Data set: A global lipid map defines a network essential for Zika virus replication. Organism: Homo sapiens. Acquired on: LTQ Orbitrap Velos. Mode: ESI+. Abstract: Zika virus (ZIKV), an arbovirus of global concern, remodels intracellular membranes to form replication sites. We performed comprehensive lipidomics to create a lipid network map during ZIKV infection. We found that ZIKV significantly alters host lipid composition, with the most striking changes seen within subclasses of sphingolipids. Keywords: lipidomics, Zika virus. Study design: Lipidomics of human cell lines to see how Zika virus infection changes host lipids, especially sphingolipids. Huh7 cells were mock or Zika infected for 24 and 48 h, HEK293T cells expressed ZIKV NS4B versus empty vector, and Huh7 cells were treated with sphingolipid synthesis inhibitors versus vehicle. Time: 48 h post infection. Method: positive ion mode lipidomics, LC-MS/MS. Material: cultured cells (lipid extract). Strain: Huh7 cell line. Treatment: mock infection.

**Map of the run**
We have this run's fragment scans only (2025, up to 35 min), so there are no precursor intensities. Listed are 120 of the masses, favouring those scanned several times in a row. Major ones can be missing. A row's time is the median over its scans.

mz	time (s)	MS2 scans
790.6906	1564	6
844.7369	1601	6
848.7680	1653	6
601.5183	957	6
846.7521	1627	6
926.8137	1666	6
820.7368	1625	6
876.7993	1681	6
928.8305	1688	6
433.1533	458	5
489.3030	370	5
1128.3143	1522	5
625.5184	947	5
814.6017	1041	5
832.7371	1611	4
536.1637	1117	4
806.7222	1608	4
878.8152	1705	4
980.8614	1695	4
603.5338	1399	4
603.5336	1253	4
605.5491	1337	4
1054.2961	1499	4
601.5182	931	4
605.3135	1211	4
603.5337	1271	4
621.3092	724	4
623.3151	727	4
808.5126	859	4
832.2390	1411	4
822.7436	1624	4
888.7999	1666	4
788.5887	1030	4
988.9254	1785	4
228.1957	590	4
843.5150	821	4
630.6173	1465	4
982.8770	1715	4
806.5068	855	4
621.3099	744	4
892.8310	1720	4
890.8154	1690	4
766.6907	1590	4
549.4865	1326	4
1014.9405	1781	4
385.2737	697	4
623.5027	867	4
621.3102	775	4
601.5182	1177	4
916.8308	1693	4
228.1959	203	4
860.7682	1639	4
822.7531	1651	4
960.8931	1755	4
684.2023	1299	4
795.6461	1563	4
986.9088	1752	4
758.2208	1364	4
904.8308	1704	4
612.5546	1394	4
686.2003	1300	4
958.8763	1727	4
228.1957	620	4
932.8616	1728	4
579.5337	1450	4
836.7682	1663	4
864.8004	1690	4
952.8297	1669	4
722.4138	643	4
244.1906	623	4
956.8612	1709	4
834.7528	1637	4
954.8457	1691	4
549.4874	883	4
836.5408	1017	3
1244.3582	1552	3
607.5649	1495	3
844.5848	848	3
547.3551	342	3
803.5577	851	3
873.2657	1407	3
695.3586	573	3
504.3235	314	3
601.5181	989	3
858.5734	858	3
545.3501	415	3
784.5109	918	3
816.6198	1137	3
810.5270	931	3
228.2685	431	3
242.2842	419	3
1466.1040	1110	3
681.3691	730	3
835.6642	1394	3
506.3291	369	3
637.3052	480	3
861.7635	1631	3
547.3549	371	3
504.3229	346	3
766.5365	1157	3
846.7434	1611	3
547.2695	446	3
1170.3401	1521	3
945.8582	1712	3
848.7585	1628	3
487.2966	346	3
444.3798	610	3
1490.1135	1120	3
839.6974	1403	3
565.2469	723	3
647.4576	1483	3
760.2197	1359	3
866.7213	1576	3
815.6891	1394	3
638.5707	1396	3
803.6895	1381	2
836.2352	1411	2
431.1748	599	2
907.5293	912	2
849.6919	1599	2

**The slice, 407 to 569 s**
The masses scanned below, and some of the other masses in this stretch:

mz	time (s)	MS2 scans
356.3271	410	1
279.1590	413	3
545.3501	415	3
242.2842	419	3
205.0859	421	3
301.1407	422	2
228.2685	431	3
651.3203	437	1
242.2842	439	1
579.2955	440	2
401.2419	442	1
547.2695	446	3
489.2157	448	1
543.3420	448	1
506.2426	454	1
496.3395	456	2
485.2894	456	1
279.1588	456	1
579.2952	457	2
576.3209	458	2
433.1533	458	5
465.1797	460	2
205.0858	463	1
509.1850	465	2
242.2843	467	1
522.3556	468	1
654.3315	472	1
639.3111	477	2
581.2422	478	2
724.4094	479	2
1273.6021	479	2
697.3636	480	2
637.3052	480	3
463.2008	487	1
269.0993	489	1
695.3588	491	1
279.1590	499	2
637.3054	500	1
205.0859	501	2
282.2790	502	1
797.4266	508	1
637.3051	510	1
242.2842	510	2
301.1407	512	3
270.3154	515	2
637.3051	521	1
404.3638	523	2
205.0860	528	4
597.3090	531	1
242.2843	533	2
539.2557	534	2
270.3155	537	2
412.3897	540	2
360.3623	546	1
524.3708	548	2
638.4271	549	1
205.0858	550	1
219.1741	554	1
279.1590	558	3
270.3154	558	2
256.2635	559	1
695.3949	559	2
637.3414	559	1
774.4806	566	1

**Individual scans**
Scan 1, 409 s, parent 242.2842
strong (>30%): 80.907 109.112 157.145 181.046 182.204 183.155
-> Best ion formula, uncertain: C16H36N+. Some main peaks are unassigned, so the spectrum may be mixed.

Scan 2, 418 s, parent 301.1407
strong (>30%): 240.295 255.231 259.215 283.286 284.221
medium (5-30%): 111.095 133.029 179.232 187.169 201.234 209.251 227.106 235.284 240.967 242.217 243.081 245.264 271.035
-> Composition C16H22NaO4+; not identified further. Another ion of the same compound would help confirm this. Some main peaks are unassigned, so the spectrum may be mixed.

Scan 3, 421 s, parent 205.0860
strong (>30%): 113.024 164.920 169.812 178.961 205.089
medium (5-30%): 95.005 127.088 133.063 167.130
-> Reads as inorganic or metal-containing ion. This scan alone may not settle the call. Confidence 0.78.

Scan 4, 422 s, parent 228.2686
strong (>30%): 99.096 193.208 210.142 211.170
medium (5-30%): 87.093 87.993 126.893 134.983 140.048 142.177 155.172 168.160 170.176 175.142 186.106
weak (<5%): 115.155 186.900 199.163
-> Best ion formula, uncertain: C15H34N+. This scan alone may not settle the call. Some main peaks are unassigned, so the spectrum may be mixed.

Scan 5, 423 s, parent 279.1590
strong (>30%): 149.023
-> C16H23O4+; most likely C16H22O4 as [M+H]+. No structure assigned. Confidence 0.82. Likely class: Benzene and substituted derivatives.
Chance of each structure for C16H22O4 [M+H]+: Dibutyl phthalate, CCCCOC(=O)c1ccccc1C(=O)OCCCC: 29% | Diisobutyl phthalate, CC(C)COC(=O)c1ccccc1C(=O)OCC(C)C: 8% | Octyl hydrogen phthalate, CCCCCCCCOC(=O)c1ccccc1C(=O)O: 5% | other: 58%
Annotated peaks: 149.023 C8H5O3+ (loss of C8H18O)

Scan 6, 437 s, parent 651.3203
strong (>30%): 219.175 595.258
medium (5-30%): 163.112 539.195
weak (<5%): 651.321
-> Mass differences fit C4H8 to 595.258. Tentative formulas, best first: C30H51O15+, score 0.87; C28H52NaO15+, score 0.09. Top candidate: [M+H]+ of C30H50O15. Under C30H51O15+: assigned ions: 595.258 C26H43O15+, 539.195 C22H35O15+, 219.175 C15H23O+, 163.112 C11H15O+. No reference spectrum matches.

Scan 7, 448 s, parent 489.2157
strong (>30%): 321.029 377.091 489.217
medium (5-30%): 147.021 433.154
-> Mass differences fit C4H8 to 433.154. Tentative formulas, best first: C23H39O7P2+, score 0.40. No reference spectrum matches.

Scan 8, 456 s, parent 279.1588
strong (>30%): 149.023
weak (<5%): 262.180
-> C16H23O4+; most likely C16H22O4 as [M+H]+. No structure assigned. Confidence 0.82.
Chance of each structure for C16H22O4 [M+H]+: Diisobutyl phthalate, CC(C)COC(=O)c1ccccc1C(=O)OCC(C)C: 13% | Dibutyl phthalate, CCCCOC(=O)c1ccccc1C(=O)OCCCC: 9% | Octyl hydrogen phthalate, CCCCCCCCOC(=O)c1ccccc1C(=O)O: 8% | other: 70%
Annotated peaks: 149.023 C8H5O3+ (loss of C8H18O)

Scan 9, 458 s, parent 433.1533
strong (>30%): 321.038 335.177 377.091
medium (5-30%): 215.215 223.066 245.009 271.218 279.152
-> Mass differences fit C4H8 to 377.091, H3PO4 to 335.177. Tentative formulas, best first: C21H26N2O6P+, score 0.10. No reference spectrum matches.

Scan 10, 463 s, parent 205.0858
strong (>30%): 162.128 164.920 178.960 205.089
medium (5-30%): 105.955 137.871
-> Reads as inorganic or metal-containing ion. This scan alone may not settle the call. Confidence 0.78.

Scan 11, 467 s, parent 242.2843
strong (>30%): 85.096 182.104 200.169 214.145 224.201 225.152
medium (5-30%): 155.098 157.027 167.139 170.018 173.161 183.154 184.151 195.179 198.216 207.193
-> Best ion formula, uncertain: C16H36N+. This scan alone may not settle the call. Some main peaks are unassigned, so the spectrum may be mixed.

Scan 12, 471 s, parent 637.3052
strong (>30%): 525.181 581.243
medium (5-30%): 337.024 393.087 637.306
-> Best ion formula, uncertain: C33H51O8P2+. Another ion of the same compound would help confirm this. Confidence 0.69.
Annotated peaks: 637.306 C33H51O8P2+ (precursor) | 581.243 C29H43O8P2+ (loss of C4H8) | 525.181 C25H35O8P2+ (loss of C8H16) | 393.087 C15H23O8P2+ | 337.024 C11H15O8P2+

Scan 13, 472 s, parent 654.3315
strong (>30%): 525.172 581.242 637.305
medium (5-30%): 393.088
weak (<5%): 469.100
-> Best ion formula, uncertain: C33H54NO8P2+. Confidence 0.58.
Chance of each structure for C33H50O8P2 [M+NH4]+: CC(C)(C)c1ccc(OP2(=O)OCC3(CO2)COP(=O)(Oc2ccc(C(C)(C)C)cc2C(C)(C)C)OC3)c(C(C)(C)C)c1: 33% | other: 67%
Annotated peaks: 637.305 C33H51O8P2+ (loss of NH3) | 581.242 C29H43O8P2+ (loss of C4H11N)

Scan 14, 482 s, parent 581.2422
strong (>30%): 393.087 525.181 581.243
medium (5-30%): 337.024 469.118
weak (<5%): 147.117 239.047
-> Mass differences fit C4H8 to 525.181. By mass alone: 147.117 C11H15+. No formula scored well. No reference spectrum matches.

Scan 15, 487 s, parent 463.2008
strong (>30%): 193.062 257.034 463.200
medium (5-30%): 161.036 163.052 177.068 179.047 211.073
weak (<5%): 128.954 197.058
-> Tentative formulas, best first: C21H37O7P2+, score 0.11. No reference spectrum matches.

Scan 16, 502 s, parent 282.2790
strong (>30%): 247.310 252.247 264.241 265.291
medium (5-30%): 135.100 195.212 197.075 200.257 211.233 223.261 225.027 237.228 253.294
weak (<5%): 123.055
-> Best ion formula, uncertain: C18H36NO+. Some main peaks are unassigned, so the spectrum may be mixed.

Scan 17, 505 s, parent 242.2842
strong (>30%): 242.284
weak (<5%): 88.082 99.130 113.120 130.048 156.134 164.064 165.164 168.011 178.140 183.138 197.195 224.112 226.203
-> Best ion formula, uncertain: C16H36N+.

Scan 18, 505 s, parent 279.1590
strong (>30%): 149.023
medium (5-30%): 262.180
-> C16H23O4+; most likely C16H22O4 as [M+H]+. No structure assigned. Confidence 0.77.
Chance of each structure for C16H22O4 [M+H]+: Dibutyl phthalate, CCCCOC(=O)c1ccccc1C(=O)OCCCC: 27% | Diisobutyl phthalate, CC(C)COC(=O)c1ccccc1C(=O)OCC(C)C: 8% | Octyl hydrogen phthalate, CCCCCCCCOC(=O)c1ccccc1C(=O)O: 6% | other: 59%
Annotated peaks: 149.023 C8H5O3+ (loss of C8H18O)

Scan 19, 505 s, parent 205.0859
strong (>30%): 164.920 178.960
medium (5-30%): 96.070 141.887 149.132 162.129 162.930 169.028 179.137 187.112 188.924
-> Reads as inorganic or metal-containing ion. Confidence 0.80.

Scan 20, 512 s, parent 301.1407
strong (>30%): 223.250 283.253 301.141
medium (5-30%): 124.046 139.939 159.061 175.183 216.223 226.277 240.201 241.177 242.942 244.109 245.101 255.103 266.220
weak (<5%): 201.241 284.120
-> Best ion formula, uncertain: C16H22NaO4+. This scan alone may not settle the call. Some main peaks are unassigned, so the spectrum may be mixed.

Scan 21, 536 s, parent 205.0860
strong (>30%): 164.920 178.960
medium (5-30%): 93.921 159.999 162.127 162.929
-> Reads as inorganic or metal-containing ion. Confidence 0.80.

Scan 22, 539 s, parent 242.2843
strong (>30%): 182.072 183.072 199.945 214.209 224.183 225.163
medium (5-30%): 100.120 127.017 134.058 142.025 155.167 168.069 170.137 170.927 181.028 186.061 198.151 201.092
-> Best ion formula, uncertain: C16H36N+. Some main peaks are unassigned, so the spectrum may be mixed.

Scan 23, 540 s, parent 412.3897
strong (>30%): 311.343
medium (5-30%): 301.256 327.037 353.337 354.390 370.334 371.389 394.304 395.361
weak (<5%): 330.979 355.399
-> Tentative formulas, best first: C24H50N3O2+, score 0.45. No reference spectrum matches.

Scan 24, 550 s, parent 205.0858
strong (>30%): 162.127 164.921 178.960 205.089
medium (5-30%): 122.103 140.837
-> Reads as inorganic or metal-containing ion. This scan alone may not settle the call. Confidence 0.78.

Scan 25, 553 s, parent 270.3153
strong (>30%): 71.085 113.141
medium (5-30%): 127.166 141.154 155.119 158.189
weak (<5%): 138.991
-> Composition C18H40N+; not identified further.

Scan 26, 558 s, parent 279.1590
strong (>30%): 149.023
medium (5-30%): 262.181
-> C16H23O4+; most likely C16H22O4 as [M+H]+. No structure assigned. Confidence 0.79.
Chance of each structure for C16H22O4 [M+H]+: Dibutyl phthalate, CCCCOC(=O)c1ccccc1C(=O)OCCCC: 29% | Diisobutyl phthalate, CC(C)COC(=O)c1ccccc1C(=O)OCC(C)C: 7% | Octyl hydrogen phthalate, CCCCCCCCOC(=O)c1ccccc1C(=O)O: 5% | other: 59%
Annotated peaks: 149.023 C8H5O3+ (loss of C8H18O)

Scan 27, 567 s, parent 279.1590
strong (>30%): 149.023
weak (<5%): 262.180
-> Tentatively Dibutyl phthalate, CCCCOC(=O)c1ccccc1C(=O)OCCCC or a related isomer (C16H22O4, [M+H]+). Confidence 0.67. Likely class: Benzene and substituted derivatives. This scan alone may not settle the call.
Annotated peaks: 149.023 C8H5O3+ (loss of C8H18O)

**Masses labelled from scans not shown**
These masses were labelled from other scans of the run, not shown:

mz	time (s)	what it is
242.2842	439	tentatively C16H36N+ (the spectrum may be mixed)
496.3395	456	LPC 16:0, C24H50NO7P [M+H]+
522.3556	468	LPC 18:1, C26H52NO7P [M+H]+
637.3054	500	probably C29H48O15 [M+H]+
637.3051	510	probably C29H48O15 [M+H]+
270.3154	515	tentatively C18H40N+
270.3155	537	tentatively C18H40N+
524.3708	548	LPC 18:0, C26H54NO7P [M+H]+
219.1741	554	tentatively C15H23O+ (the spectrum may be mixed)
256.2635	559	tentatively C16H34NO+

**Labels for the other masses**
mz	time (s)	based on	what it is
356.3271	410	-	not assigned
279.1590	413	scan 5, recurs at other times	probably C16H22O4 [M+H]+ (perhaps background, or a peak's tail)
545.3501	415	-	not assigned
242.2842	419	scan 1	tentatively C16H36N+ (the spectrum may be mixed)
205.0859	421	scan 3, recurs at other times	probably an inorganic or metal-containing ion (perhaps background, or a peak's tail)
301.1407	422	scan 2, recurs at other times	probably C16H22NaO4+ (the spectrum may be mixed) (perhaps background, or a peak's tail)
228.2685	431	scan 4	tentatively C15H34N+ (the spectrum may be mixed)
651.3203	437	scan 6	not assigned
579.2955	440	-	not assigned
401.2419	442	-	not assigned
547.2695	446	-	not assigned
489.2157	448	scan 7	not assigned
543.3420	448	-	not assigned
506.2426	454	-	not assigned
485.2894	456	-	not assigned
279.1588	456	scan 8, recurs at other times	probably C16H22O4 [M+H]+ (perhaps background, or a peak's tail)
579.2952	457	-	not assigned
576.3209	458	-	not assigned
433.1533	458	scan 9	not assigned
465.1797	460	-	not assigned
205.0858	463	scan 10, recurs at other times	probably an inorganic or metal-containing ion (perhaps background, or a peak's tail)
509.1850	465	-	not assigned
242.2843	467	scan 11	tentatively C16H36N+ (the spectrum may be mixed)
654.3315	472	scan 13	tentatively C33H54NO8P2+
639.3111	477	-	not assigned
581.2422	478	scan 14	not assigned
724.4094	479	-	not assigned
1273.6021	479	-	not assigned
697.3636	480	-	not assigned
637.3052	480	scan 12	tentatively C33H51O8P2+
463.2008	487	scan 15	not assigned
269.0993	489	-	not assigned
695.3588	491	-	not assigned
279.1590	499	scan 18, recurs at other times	probably C16H22O4 [M+H]+ (perhaps background, or a peak's tail)
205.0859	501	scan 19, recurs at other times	probably an inorganic or metal-containing ion (perhaps background, or a peak's tail)
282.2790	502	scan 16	tentatively C18H36NO+ (the spectrum may be mixed)
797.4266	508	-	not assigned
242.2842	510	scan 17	tentatively C16H36N+
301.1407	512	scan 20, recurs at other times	tentatively C16H22NaO4+ (the spectrum may be mixed) (perhaps background, or a peak's tail)
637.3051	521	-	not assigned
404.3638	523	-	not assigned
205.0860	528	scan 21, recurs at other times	probably an inorganic or metal-containing ion (perhaps background, or a peak's tail)
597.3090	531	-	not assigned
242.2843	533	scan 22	tentatively C16H36N+ (the spectrum may be mixed)
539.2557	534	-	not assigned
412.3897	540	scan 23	not assigned
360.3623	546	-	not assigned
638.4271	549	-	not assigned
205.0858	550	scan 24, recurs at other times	probably an inorganic or metal-containing ion (perhaps background, or a peak's tail)
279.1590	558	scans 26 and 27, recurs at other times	tentatively Dibutyl phthalate or an isomer, C16H22O4 [M+H]+, usually a lab contaminant (perhaps background, or a peak's tail)
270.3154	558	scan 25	probably C18H40N+
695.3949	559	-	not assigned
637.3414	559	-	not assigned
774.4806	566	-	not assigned